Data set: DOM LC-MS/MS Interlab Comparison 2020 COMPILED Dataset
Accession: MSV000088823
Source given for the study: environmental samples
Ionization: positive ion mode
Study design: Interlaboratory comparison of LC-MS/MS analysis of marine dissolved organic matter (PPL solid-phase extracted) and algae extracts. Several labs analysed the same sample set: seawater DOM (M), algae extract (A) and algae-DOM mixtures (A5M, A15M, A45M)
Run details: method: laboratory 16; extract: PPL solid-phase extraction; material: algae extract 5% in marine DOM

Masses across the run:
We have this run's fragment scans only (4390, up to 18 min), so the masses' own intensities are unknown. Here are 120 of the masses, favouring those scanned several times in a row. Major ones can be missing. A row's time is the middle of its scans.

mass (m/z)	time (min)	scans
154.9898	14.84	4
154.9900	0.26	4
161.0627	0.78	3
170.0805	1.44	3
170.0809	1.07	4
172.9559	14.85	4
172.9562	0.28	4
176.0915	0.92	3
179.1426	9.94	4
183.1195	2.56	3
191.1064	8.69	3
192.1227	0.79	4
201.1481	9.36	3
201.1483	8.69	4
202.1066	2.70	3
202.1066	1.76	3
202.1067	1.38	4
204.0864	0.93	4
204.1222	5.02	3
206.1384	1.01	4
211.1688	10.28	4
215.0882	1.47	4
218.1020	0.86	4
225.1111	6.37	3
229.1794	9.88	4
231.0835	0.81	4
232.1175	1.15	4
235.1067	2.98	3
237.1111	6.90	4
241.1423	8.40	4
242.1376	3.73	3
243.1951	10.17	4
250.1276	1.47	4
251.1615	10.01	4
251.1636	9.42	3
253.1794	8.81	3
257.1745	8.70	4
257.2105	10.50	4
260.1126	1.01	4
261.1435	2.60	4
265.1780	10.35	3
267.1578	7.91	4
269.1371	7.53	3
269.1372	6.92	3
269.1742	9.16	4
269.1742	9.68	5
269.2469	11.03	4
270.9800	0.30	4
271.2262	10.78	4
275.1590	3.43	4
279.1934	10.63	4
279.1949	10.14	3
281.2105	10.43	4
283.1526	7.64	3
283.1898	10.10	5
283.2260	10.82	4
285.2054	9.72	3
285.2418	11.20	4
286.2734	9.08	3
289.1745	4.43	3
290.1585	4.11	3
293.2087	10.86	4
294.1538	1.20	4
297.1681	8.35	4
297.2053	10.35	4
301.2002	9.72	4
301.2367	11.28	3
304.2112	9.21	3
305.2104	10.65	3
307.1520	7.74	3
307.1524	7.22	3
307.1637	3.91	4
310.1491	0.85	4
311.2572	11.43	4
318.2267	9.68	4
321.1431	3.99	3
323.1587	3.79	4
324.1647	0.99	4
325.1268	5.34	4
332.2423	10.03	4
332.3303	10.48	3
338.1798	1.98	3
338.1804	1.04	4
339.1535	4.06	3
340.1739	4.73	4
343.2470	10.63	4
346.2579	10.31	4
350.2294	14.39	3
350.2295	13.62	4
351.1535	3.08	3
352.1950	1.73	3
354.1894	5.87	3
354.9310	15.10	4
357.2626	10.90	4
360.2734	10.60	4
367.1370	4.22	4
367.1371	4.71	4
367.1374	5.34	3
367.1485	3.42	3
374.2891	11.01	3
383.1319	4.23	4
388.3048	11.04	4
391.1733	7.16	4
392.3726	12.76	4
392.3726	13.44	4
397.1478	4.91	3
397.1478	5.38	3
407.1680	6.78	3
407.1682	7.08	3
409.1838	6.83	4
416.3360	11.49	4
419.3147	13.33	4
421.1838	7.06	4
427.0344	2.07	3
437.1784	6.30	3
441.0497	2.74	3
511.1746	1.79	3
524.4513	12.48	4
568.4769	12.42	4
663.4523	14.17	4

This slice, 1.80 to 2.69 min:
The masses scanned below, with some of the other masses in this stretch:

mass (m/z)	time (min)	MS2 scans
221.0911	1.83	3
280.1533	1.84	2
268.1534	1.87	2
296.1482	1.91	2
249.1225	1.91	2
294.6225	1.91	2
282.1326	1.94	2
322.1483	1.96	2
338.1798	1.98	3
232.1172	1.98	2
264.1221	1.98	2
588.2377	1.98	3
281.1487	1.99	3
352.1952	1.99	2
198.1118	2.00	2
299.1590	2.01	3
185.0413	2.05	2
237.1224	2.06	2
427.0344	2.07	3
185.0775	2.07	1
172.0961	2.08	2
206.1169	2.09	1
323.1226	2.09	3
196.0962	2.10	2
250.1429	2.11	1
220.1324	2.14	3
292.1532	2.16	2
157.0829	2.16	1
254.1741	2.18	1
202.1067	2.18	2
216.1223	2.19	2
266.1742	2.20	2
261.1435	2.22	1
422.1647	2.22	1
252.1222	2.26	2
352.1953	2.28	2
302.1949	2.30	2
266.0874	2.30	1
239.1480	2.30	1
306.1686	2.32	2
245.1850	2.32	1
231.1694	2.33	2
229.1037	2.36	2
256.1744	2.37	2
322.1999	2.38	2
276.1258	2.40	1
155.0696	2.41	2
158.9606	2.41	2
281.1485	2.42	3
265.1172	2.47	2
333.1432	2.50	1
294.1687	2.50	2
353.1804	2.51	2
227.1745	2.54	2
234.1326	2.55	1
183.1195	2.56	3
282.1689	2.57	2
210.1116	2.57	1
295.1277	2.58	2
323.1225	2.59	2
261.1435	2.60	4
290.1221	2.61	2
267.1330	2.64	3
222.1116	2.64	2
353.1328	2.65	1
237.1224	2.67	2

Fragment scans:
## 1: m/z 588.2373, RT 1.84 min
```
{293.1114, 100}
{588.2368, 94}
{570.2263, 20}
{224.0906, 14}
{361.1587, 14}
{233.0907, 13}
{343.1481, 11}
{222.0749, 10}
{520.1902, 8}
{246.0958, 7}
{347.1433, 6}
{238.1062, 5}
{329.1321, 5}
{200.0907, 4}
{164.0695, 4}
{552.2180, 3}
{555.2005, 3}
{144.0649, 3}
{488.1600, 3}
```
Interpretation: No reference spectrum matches. Candidate ion formulas, none certain: C25H38N3O13+, score 0.16. Precursor loses H2O to 570.2263.

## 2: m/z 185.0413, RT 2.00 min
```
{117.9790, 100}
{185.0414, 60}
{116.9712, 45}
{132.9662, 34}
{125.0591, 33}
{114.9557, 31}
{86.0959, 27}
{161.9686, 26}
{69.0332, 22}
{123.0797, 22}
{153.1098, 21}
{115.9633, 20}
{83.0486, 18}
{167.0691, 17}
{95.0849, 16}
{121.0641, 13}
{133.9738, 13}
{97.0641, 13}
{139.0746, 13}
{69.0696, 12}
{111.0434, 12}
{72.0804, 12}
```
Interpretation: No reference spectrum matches. No formula scored well. Low-mass fragments fit 83.0486 C5H7O+, 69.0332 C4H5O+.

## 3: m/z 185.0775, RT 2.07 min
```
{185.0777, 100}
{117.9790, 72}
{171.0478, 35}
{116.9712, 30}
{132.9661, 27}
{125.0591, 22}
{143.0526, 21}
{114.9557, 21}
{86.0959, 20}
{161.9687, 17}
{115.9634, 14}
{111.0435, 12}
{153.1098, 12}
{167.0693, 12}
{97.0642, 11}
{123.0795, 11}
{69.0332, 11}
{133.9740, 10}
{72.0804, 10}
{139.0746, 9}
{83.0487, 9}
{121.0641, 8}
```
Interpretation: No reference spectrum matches. No formula scored well. Low-mass fragments fit 111.0435 C6H7O2+.

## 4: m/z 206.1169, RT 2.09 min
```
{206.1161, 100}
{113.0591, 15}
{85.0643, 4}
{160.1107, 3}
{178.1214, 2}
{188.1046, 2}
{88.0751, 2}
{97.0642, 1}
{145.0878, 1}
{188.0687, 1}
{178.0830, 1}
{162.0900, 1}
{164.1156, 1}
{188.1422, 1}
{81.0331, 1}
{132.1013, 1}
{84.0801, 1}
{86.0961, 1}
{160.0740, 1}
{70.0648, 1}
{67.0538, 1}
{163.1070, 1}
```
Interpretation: Tentatively 5-oxo-N-phenylhexanamide, CC(=O)CCCC(=O)Nc1ccccc1 (C12H15NO2, [M+H]+). (p = 0.60).
Annotated peaks: 70.0648: C4H8N+ loss of C8H8O2 | 81.0331: C5H5O+ loss of C7H11NO | 84.0801: C5H10N+ loss of C7H6O2 | 85.0643: C5H9O+ loss of C7H7NO | 86.0961: C5H12N+ loss of C7H4O2 | 88.0751: C4H10NO+ loss of C8H6O | 97.0642: C6H9O+ loss of C6H7NO | 113.0591: C6H9O2+ loss of C6H7N | 160.1107: C11H14N+ loss of CH2O2 | 162.0900: C10H12NO+ loss of C2H4O | 178.1214: C11H16NO+ loss of CO | 206.1161: C12H16NO2+ precursor
Chance of each structure for C12H15NO2 [M+H]+: 5-oxo-N-phenylhexanamide, CC(=O)CCCC(=O)Nc1ccccc1, p=0.60 | not listed, p=0.40

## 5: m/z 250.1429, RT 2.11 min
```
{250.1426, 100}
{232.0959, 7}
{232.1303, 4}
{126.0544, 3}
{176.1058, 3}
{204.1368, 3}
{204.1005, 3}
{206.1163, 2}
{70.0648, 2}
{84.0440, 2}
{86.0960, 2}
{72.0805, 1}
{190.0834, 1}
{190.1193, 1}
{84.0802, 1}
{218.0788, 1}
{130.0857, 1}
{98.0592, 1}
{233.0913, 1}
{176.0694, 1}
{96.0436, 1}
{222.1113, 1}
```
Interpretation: Tentative composition C14H20NO3+. (p = 0.90).
Annotated peaks: 70.0648: C4H8N+ loss of C10H12O3 | 72.0805: C4H10N+ loss of C10H10O3 | 84.0440: C4H6NO+ loss of C10H14O2 | 84.0802: C5H10N+ loss of C9H10O3 | 86.0960: C5H12N+ loss of C9H8O3 | 96.0436: C5H6NO+ loss of C9H14O2 | 98.0592: C5H8NO+ loss of C9H12O2 | 126.0544: C6H8NO2+ loss of C8H12O | 130.0857: C6H12NO2+ loss of C8H8O | 176.0694: C10H10NO2+ loss of C4H10O | 176.1058: C11H14NO+ loss of C3H6O2 | 204.1005: C12H14NO2+ loss of C2H6O | 204.1368: C13H18NO+ loss of CH2O2 | 206.1163: C12H16NO2+ loss of C2H4O | 222.1113: C12H16NO3+ loss of C2H4 | 250.1426: C14H20NO3+ precursor

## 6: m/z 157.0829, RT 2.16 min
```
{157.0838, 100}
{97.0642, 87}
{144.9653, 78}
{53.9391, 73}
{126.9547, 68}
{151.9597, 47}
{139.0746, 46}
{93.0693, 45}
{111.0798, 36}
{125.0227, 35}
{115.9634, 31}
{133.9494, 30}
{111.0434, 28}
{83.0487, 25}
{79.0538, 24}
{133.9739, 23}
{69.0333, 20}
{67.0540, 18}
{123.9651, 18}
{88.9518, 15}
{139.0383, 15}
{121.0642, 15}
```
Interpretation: Tentative composition C6H14NaO3+. A better scan would help confirm this. Some main peaks are unassigned, so the spectrum may be mixed.

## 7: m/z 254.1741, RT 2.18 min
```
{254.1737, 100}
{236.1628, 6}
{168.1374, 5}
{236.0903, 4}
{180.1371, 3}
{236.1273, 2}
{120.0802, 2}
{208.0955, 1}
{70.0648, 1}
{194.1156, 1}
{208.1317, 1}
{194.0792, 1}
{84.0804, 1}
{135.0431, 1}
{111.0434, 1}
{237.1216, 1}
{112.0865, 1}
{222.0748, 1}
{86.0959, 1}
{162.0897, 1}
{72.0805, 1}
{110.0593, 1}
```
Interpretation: Tentative composition C14H24NO3+. (p = 0.79).
Annotated peaks: 70.0648: C4H8N+ loss of C10H16O3 | 72.0805: C4H10N+ loss of C10H14O3 | 84.0804: C5H10N+ loss of C9H14O3 | 86.0959: C5H12N+ loss of C9H12O3 | 110.0593: C6H8NO+ loss of C8H16O2 | 111.0434: C6H7O2+ loss of C8H17NO | 120.0802: C8H10N+ loss of C6H14O3 | 135.0431: C8H7O2+ | 168.1374: C10H18NO+ loss of C4H6O2 | 180.1371: C11H18NO+ loss of C3H6O2 | 208.1317: C12H18NO2+ loss of C2H6O | 236.1628: C14H22NO2+ loss of H2O | 254.1737: C14H24NO3+ precursor

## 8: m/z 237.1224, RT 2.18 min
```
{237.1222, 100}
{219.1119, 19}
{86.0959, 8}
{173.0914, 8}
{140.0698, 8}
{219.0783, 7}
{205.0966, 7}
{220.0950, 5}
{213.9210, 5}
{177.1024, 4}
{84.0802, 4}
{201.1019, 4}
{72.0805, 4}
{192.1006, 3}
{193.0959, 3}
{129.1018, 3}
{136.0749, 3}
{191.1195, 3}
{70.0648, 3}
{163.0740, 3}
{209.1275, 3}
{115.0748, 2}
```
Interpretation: Ion formula C12H17N2O3+; adduct and structure open. A better scan would help confirm this. (p = 0.97).
Annotated peaks: 70.0648: C4H8N+ loss of C8H9NO3 | 72.0805: C4H10N+ loss of C8H7NO3 | 84.0802: C5H10N+ loss of C7H7NO3 | 86.0959: C5H12N+ loss of C7H5NO3 | 115.0748: C6H11O2+ loss of C6H6N2O | 129.1018: C6H13N2O+ loss of C6H4O2 | 136.0749: C8H10NO+ loss of C4H7NO2 | 140.0698: C7H10NO2+ loss of C5H7NO | 163.0740: C10H11O2+ loss of C2H6N2O | 173.0914: C7H13N2O3+ loss of C5H4 | 177.1024: C10H13N2O+ loss of C2H4O2 | 192.1006: C11H14NO2+ loss of CH3NO | 193.0959: C10H13N2O2+ loss of C2H4O | 201.1019: C12H13N2O+ loss of 2 H2O | 205.0966: C11H13N2O2+ loss of CH4O | 209.1275: C11H17N2O2+ loss of CO | 219.1119: C12H15N2O2+ loss of H2O | 237.1222: C12H17N2O3+ precursor

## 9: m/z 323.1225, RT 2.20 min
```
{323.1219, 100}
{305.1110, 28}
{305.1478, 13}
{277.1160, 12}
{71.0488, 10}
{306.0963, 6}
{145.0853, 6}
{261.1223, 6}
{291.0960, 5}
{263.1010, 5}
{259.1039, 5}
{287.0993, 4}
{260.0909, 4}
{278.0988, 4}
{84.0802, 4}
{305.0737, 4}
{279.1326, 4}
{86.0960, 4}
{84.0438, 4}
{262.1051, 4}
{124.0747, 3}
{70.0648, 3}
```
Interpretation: Ion formula C15H19N2O6+; adduct and structure open. A better scan would help confirm this. (p = 0.90).
Annotated peaks: 70.0648: C4H8N+ | 71.0488: C4H7O+ | 84.0438: C4H6NO+ | 84.0802: C5H10N+ | 86.0960: C5H12N+ | 124.0747: C7H10NO+ loss of C8H9NO5 | 145.0853: C7H13O3+ loss of C8H6N2O3 | 259.1039: C11H17NO6+• | 260.0909: C14H14NO4+ loss of CH5NO2 | 261.1223: C14H17N2O3+ loss of CH2O3 | 263.1010: C13H15N2O4+ loss of C2H4O2 | 279.1326: C14H19N2O4+ loss of CO2 | 291.0960: C14H15N2O5+ loss of CH4O | 305.1110: C15H17N2O5+ loss of H2O | 306.0963: C15H16NO6+ loss of NH3 | 323.1219: C15H19N2O6+ precursor

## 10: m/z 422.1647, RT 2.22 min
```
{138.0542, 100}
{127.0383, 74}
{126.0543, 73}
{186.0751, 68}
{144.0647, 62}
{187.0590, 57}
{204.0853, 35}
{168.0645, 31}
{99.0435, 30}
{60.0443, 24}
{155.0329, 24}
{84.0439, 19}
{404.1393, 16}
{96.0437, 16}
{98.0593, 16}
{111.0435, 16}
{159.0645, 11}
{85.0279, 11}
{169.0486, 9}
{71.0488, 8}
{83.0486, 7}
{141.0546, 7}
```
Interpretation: Ion formula C17H28NO11+; adduct and structure open. (p = 1.00).
Annotated peaks: 60.0443: C2H6NO+ | 71.0488: C4H7O+ | 83.0486: C5H7O+ | 84.0439: C4H6NO+ | 85.0279: C4H5O2+ | 96.0437: C5H6NO+ | 98.0593: C5H8NO+ | 99.0435: C5H7O2+ | 111.0435: C6H7O2+ | 126.0543: C6H8NO2+ | 127.0383: C6H7O3+ | 138.0542: C7H8NO2+ | 141.0546: C7H9O3+ | 144.0647: C6H10NO3+ | 155.0329: C7H7O4+ | 159.0645: C7H11O4+ | 168.0645: C8H10NO3+ | 169.0486: C8H9O4+ | 186.0751: C8H12NO4+ | 187.0590: C8H11O5+ | 204.0853: C8H14NO5+

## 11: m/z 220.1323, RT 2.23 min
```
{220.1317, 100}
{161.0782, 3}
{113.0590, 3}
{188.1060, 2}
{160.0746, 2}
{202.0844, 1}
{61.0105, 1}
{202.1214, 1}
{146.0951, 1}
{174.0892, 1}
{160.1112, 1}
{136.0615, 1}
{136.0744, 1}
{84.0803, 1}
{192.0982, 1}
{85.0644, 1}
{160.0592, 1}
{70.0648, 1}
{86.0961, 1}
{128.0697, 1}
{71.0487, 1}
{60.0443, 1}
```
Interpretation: C13H18NO2+; most likely C13H17NO2 as [M+H]+. No structure assigned. (p = 0.81).
Annotated peaks: 60.0443: C2H6NO+ loss of C11H12O | 70.0648: C4H8N+ loss of C9H10O2 | 71.0487: C4H7O+ loss of C9H11NO | 84.0803: C5H10N+ loss of C8H8O2 | 85.0644: C5H9O+ loss of C8H9NO | 86.0961: C5H12N+ loss of C8H6O2 | 113.0590: C6H9O2+ loss of C7H9N | 128.0697: C6H10NO2+ loss of C7H8 | 136.0744: C8H10NO+ loss of C5H8O | 146.0951: C10H12N+ loss of C3H6O2 | 160.0746: C10H10NO+ loss of C3H8O | 160.1112: C11H14N+ loss of C2H4O2 | 188.1060: C12H14NO+ loss of CH4O | 202.1214: C13H16NO+ loss of H2O | 220.1317: C13H18NO2+ precursor

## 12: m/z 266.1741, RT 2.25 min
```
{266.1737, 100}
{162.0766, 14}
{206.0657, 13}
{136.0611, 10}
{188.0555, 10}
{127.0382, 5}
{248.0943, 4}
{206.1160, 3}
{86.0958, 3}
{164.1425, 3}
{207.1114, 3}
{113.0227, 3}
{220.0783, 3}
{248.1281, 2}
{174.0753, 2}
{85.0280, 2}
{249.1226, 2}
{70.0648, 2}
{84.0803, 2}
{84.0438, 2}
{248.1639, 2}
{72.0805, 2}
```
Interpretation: Ion formula C15H24NO3+; adduct and structure open. A better scan would help confirm this.

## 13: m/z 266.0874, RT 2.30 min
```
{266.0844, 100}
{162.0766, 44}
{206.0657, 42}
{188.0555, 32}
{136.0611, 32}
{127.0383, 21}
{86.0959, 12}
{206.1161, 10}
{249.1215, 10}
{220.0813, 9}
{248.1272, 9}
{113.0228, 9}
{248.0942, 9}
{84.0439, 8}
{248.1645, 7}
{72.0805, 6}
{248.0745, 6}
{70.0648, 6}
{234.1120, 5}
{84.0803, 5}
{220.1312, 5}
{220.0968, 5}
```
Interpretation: C10H12N5O4+; most likely C10H11N5O4 as [M+H]+. No structure assigned. (p = 0.88). Likely class: Carboxylic acids and derivatives.
Annotated peaks: 70.0648: C4H8N+ loss of C6H4N4O4 | 84.0439: C4H6NO+ loss of C6H6N4O3 | 113.0228: C5H5O3+ loss of C5H7N5O | 127.0383: C6H7O3+ loss of C4H5N5O | 136.0611: C5H6N5+ loss of C5H6O4 | 162.0766: C7H8N5+ loss of C3H4O4 | 188.0555: C8H6N5O+ loss of C2H6O3 | 206.0657: C8H8N5O2+ loss of C2H4O2 | 220.0813: C9H10N5O2+ loss of CH2O2 | 266.0844: C10H12N5O4+ precursor

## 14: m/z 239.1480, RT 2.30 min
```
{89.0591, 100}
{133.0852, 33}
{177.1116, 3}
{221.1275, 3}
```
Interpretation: Likely pentaethylene glycol, OCCOCCOCCOCCOCCO or a close isomer (C10H22O6, [M+H]+). (p = 0.83). Likely class: Organooxygen compounds.
Annotated peaks: 89.0591: C4H9O2+ loss of C6H14O4 | 133.0852: C6H13O3+ loss of C4H10O3
Chance of each structure for C10H22O6 [M+H]+: pentaethylene glycol, OCCOCCOCCOCCOCCO, p=0.42 | not listed, p=0.58

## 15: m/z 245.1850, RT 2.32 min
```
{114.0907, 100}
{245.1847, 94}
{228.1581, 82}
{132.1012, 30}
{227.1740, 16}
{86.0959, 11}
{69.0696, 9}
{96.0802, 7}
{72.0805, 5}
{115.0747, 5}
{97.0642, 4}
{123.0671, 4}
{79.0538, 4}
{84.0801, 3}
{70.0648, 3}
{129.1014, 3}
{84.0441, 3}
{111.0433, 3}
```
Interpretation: [M+H]+ of C12H24N2O3, probably N-(6-aminohexanoyl)-6-aminohexanoic acid, NCCCCCC(=O)NCCCCCC(=O)O. (p = 0.72). Likely class: Fatty Acyls.
Annotated peaks: 69.0696: C5H9+ loss of C7H16N2O3 | 72.0805: C4H10N+ loss of C8H15NO3 | 86.0959: C5H12N+ loss of C7H13NO3 | 96.0802: C6H10N+ loss of C6H15NO3 | 97.0642: C6H9O+ loss of C6H16N2O2 | 114.0907: C6H12NO+ loss of C6H13NO2 | 115.0747: C6H11O2+ loss of C6H14N2O | 132.1012: C6H14NO2+ loss of C6H11NO | 227.1740: C12H23N2O2+ loss of H2O | 228.1581: C12H22NO3+ loss of NH3 | 245.1847: C12H25N2O3+ precursor
Chance of each structure for C12H24N2O3 [M+H]+: N-(6-aminohexanoyl)-6-aminohexanoic acid, NCCCCCC(=O)NCCCCCC(=O)O, p=0.72 | not listed, p=0.28

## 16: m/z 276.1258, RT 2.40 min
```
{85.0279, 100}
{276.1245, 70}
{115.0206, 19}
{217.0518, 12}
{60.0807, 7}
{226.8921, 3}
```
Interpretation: Tentative composition C12H22NO4S+. (p = 0.88).
Annotated peaks: 60.0807: C3H10N+ | 85.0279: C4H5O2+ loss of C8H17NO2S | 115.0206: C5H7OS+ loss of C7H15NO3 | 217.0518: C9H13O4S+ loss of C3H9N | 276.1245: C12H22NO4S+ precursor

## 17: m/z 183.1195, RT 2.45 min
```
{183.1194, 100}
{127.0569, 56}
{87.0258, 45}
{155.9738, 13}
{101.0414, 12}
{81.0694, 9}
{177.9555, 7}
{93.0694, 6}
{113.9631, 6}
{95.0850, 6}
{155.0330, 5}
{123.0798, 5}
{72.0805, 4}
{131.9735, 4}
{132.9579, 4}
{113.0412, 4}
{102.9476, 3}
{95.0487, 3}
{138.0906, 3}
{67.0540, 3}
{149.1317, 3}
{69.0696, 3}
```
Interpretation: Tentative composition C11H19S+. A better scan would help confirm this. (p = 0.75).
Annotated peaks: 67.0540: C5H7+ loss of C6H12S | 69.0696: C5H9+ loss of C6H10S | 81.0694: C6H9+ loss of C5H10S | 87.0258: C4H7S+ loss of C7H12 | 93.0694: C7H9+ loss of C4H10S | 95.0850: C7H11+ loss of C4H8S | 101.0414: C5H9S+ loss of C6H10 | 113.0412: C6H9S+ loss of C5H10 | 127.0569: C7H11S+ loss of C4H8 | 149.1317: C11H17+ loss of H2S | 183.1194: C11H19S+ precursor

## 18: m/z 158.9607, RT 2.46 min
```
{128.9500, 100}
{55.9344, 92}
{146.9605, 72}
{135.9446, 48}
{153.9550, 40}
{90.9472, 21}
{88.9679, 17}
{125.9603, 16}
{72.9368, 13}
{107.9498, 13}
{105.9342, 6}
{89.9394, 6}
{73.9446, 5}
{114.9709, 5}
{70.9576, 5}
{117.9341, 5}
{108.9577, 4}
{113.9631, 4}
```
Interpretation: Likely inorganic or metal-containing ion. (p = 0.80)

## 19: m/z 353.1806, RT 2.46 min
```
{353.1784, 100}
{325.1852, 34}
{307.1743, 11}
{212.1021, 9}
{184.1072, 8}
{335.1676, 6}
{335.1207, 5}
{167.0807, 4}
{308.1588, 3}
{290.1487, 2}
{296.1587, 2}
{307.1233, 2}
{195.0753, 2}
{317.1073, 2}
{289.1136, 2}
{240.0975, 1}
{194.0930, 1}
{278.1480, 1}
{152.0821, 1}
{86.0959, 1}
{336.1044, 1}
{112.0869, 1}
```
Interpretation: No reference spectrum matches. Candidate ion formulas, none certain: C16H25N4O5+, score 0.69; C15H29O9+, score 0.31. Top candidate: [M+H]+ of C16H24N4O5. If C16H25N4O5+: assigned ions: 325.1852 C15H25N4O4+, 308.1588 C15H22N3O4+, 307.1743 C15H23N4O3+, 296.1587 C14H22N3O4+, 290.1487 C15H20N3O3+, 240.0975 C10H14N3O4+, 212.1021 C9H14N3O3+, 195.0753 C9H11N2O3+, 184.1072 C8H14N3O2+, 167.0807 C8H11N2O2+. Precursor loses CO to 325.1852, CH2O2 to 307.1743.

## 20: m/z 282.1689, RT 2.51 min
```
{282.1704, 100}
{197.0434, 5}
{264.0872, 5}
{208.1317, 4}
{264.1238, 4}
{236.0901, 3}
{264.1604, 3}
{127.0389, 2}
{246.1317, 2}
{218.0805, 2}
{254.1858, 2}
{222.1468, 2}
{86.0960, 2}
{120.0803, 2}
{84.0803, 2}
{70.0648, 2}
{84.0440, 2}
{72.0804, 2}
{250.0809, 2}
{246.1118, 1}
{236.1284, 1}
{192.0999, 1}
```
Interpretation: C15H24NO4+; most likely C15H23NO4 as [M+H]+. No structure assigned.

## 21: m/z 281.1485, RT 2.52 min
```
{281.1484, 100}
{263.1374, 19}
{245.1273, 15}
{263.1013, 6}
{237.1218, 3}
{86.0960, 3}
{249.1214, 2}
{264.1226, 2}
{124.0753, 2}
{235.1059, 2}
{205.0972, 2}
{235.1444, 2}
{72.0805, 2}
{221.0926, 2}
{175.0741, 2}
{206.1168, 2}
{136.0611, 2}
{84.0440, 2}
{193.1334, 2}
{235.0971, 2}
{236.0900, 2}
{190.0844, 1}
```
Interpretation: Ion formula C14H21N2O4+; adduct and structure open. A better scan would help confirm this. (p = 0.95).
Annotated peaks: 72.0805: C4H10N+ | 84.0440: C4H6NO+ loss of C10H15NO3 | 86.0960: C5H12N+ loss of C9H9NO4 | 124.0753: C7H10NO+ loss of C7H11NO3 | 175.0741: C11H11O2+ loss of C3H10N2O2 | 193.1334: C11H17N2O+ loss of C3H4O3 | 205.0972: C11H13N2O2+ loss of C3H8O2 | 206.1168: C12H16NO2+ loss of C2H5NO2 | 235.1059: C12H15N2O3+ loss of C2H6O | 236.0900: C12H14NO4+ loss of C2H7N | 237.1218: C12H17N2O3+ loss of C2H4O | 245.1273: C14H17N2O2+ loss of 2 H2O | 263.1374: C14H19N2O3+ loss of H2O | 264.1226: C14H18NO4+ loss of NH3 | 281.1484: C14H21N2O4+ precursor

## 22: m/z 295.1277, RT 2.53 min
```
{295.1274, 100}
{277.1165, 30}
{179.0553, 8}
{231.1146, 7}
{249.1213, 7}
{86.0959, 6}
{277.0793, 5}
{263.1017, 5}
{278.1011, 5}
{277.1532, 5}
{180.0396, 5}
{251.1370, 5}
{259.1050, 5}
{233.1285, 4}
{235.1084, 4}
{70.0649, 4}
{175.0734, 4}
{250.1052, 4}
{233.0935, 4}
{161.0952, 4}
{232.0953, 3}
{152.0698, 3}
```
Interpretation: Tentative composition C14H19N2O5+. (p = 0.81).
Annotated peaks: 70.0649: C4H8N+ | 86.0959: C5H12N+ | 152.0698: C8H10NO2+ loss of C6H9NO3 | 161.0952: C11H13O+ loss of C3H6N2O4 | 232.0953: C13H14NO3+ loss of CH5NO2 | 233.1285: C13H17N2O2+ loss of CH2O3 | 263.1017: C13H15N2O4+ loss of CH4O | 277.1165: C14H17N2O4+ loss of H2O | 278.1011: C14H16NO5+ loss of NH3 | 295.1274: C14H19N2O5+ precursor

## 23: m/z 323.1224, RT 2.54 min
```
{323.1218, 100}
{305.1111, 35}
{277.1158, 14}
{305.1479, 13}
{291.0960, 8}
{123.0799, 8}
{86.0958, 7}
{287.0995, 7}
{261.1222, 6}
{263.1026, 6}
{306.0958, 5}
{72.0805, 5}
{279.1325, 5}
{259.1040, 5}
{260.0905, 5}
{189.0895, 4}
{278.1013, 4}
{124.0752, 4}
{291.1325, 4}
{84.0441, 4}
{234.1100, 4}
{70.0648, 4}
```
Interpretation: Tentative composition C15H19N2O6+. (p = 0.53).
Annotated peaks: 70.0648: C4H8N+ | 72.0805: C4H10N+ | 84.0441: C4H6NO+ | 86.0958: C5H12N+ | 123.0799: C8H11O+ | 124.0752: C7H10NO+ loss of C8H9NO5 | 189.0895: C12H13O2+ loss of C3H6N2O4 | 259.1040: C11H17NO6+• | 260.0905: C14H14NO4+ loss of CH5NO2 | 261.1222: C14H17N2O3+ loss of CH2O3 | 263.1026: C13H15N2O4+ loss of C2H4O2 | 278.1013: C14H16NO5+ loss of CH3NO | 279.1325: C14H19N2O4+ loss of CO2 | 291.0960: C14H15N2O5+ loss of CH4O | 305.1111: C15H17N2O5+ loss of H2O | 306.0958: C15H16NO6+ loss of NH3 | 323.1218: C15H19N2O6+ precursor

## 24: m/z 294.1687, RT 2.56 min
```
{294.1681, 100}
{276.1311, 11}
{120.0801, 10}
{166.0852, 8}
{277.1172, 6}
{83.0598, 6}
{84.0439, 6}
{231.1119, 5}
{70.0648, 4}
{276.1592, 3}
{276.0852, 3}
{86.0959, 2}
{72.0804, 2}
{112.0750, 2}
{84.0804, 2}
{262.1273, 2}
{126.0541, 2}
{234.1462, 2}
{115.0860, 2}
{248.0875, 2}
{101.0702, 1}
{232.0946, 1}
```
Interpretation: Tentative composition C16H24NO4+. (p = 0.89).
Annotated peaks: 70.0648: C4H8N+ | 72.0804: C4H10N+ | 84.0439: C4H6NO+ | 84.0804: C5H10N+ | 86.0959: C5H12N+ | 112.0750: C6H10NO+ loss of C10H14O3 | 120.0801: C8H10N+ loss of C8H14O4 | 126.0541: C6H8NO2+ loss of C10H16O2 | 166.0852: C9H12NO2+ loss of C7H12O2 | 276.1592: C16H22NO3+ loss of H2O | 294.1681: C16H24NO4+ precursor

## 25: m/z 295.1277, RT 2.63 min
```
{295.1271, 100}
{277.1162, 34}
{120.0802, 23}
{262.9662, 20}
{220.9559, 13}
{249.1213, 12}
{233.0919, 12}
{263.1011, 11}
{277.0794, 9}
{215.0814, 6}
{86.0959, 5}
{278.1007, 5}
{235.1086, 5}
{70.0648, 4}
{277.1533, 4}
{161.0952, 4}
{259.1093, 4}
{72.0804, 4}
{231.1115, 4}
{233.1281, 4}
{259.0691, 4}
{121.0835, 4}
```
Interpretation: C14H19N2O5+; most likely C14H18N2O5 as [M+H]+. No structure assigned. (p = 0.86).
Annotated peaks: 70.0648: C4H8N+ | 72.0804: C4H10N+ | 86.0959: C5H12N+ | 120.0802: C8H10N+ loss of C6H9NO5 | 161.0952: C11H13O+ loss of C3H6N2O4 | 215.0814: C12H11N2O2+ | 231.1115: C13H15N2O2+ loss of CH2O2 + H2O | 233.0919: C12H13N2O3+ loss of C2H6O2 | 233.1281: C13H17N2O2+ loss of CH2O3 | 263.1011: C13H15N2O4+ loss of CH4O | 277.1162: C14H17N2O4+ loss of H2O | 278.1007: C14H16NO5+ loss of NH3 | 295.1271: C14H19N2O5+ precursor
Chance of each structure for C14H18N2O5 [M+H]+: NC(=O)CCC(NC(Cc1ccccc1)C(=O)O)C(=O)O, p=0.13 | Aspartame, COC(=O)C(Cc1ccccc1)NC(=O)C(N)CC(=O)O, p=0.07 | not listed, p=0.80

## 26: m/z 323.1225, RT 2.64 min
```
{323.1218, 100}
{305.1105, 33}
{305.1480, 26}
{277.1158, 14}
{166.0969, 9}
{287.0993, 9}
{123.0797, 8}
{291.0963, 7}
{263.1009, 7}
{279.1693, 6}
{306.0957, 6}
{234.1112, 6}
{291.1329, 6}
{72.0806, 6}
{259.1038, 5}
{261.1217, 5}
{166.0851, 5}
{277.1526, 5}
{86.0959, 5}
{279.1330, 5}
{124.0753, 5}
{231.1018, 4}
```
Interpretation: Ion formula C15H19N2O6+; adduct and structure open.

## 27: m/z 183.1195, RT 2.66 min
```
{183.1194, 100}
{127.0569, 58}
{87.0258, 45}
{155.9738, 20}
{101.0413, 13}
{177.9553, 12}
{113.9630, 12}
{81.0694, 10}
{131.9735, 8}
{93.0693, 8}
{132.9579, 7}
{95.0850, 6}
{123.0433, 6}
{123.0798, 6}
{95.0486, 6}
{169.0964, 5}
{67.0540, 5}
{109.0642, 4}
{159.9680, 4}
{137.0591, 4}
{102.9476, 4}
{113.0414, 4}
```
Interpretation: Tentative composition C11H19S+. A better scan would help confirm this. (p = 0.75).
Annotated peaks: 67.0540: C5H7+ loss of C6H12S | 81.0694: C6H9+ loss of C5H10S | 87.0258: C4H7S+ loss of C7H12 | 93.0693: C7H9+ loss of C4H10S | 95.0850: C7H11+ loss of C4H8S | 101.0413: C5H9S+ loss of C6H10 | 113.0414: C6H9S+ loss of C5H10 | 127.0569: C7H11S+ loss of C4H8 | 183.1194: C11H19S+ precursor

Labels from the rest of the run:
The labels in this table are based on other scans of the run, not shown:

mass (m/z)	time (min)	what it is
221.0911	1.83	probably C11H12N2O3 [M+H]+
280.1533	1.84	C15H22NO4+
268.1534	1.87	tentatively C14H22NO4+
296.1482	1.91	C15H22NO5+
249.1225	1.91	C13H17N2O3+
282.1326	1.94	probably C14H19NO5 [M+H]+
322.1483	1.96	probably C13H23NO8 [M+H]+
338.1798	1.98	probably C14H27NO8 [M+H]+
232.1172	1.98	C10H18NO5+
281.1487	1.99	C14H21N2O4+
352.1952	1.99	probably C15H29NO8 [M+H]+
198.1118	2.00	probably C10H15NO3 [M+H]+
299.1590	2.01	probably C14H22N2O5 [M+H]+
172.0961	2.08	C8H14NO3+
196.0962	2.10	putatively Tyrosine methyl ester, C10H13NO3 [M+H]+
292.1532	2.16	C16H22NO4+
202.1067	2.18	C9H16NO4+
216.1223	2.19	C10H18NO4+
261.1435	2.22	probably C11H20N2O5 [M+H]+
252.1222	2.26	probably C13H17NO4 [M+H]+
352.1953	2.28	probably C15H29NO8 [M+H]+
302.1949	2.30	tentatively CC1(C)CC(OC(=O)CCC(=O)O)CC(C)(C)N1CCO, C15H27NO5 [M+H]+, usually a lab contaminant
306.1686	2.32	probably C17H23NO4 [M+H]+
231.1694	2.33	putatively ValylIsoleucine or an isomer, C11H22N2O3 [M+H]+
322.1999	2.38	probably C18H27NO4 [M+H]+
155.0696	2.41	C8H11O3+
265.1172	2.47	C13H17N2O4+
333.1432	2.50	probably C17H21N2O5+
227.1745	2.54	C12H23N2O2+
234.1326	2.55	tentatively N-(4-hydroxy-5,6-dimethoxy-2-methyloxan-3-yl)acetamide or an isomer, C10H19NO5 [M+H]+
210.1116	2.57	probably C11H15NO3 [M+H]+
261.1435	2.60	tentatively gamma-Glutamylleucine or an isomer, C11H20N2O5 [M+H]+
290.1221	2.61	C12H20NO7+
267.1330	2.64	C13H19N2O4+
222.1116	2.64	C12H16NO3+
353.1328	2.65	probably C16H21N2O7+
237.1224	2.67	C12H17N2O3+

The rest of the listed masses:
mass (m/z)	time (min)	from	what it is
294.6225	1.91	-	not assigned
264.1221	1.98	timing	probably [M+H-H2O]+ of the molecule that gives 282.1326 (C14H19NO5)
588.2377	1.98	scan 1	not assigned
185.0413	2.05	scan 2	not assigned
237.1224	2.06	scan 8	probably C12H17N2O3+
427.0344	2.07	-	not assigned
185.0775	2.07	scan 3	not assigned
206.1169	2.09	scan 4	tentatively 5-oxo-N-phenylhexanamide, C12H15NO2 [M+H]+
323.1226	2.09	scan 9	probably C15H19N2O6+
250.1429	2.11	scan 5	tentatively C14H20NO3+
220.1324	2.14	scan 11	probably C13H17NO2 [M+H]+
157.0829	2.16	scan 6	tentatively C6H14NaO3+ (the spectrum may be mixed)
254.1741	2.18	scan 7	tentatively C14H24NO3+
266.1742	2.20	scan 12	probably C15H24NO3+
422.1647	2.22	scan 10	C17H28NO11+
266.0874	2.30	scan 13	probably C10H11N5O4 [M+H]+
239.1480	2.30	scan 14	likely pentaethylene glycol or an isomer, C10H22O6 [M+H]+, usually a lab contaminant
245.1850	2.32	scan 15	likely N-(6-aminohexanoyl)-6-aminohexanoic acid, C12H24N2O3 [M+H]+, usually a lab contaminant
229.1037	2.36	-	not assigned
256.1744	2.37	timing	probably [M+NH4]+ of the molecule that gives 239.1480 (likely pentaethylene glycol or an isomer), usually a lab contaminant
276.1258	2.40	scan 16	tentatively C12H22NO4S+
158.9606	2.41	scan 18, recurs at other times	probably an inorganic or metal-containing ion (perhaps background, or a peak's tail)
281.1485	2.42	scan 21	probably C14H21N2O4+
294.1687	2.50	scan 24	tentatively C16H24NO4+
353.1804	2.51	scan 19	not assigned
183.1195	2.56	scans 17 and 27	tentatively C11H19S+
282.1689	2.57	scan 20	probably C15H23NO4 [M+H]+
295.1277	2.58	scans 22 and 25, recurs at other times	probably C14H18N2O5 [M+H]+ (perhaps background, or a peak's tail)
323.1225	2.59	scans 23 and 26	tentatively C15H19N2O6+

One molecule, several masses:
- At 1.94 min, 2 masses probably come from one molecule, C14H19NO5: 282.1326 [M+H]+ and 264.1221 [M+H-H2O]+.
- At 2.30 min, 2 masses probably come from one molecule, likely pentaethylene glycol or an isomer (C10H22O6), usually a lab contaminant: 239.1480 [M+H]+ and 256.1744 [M+NH4]+.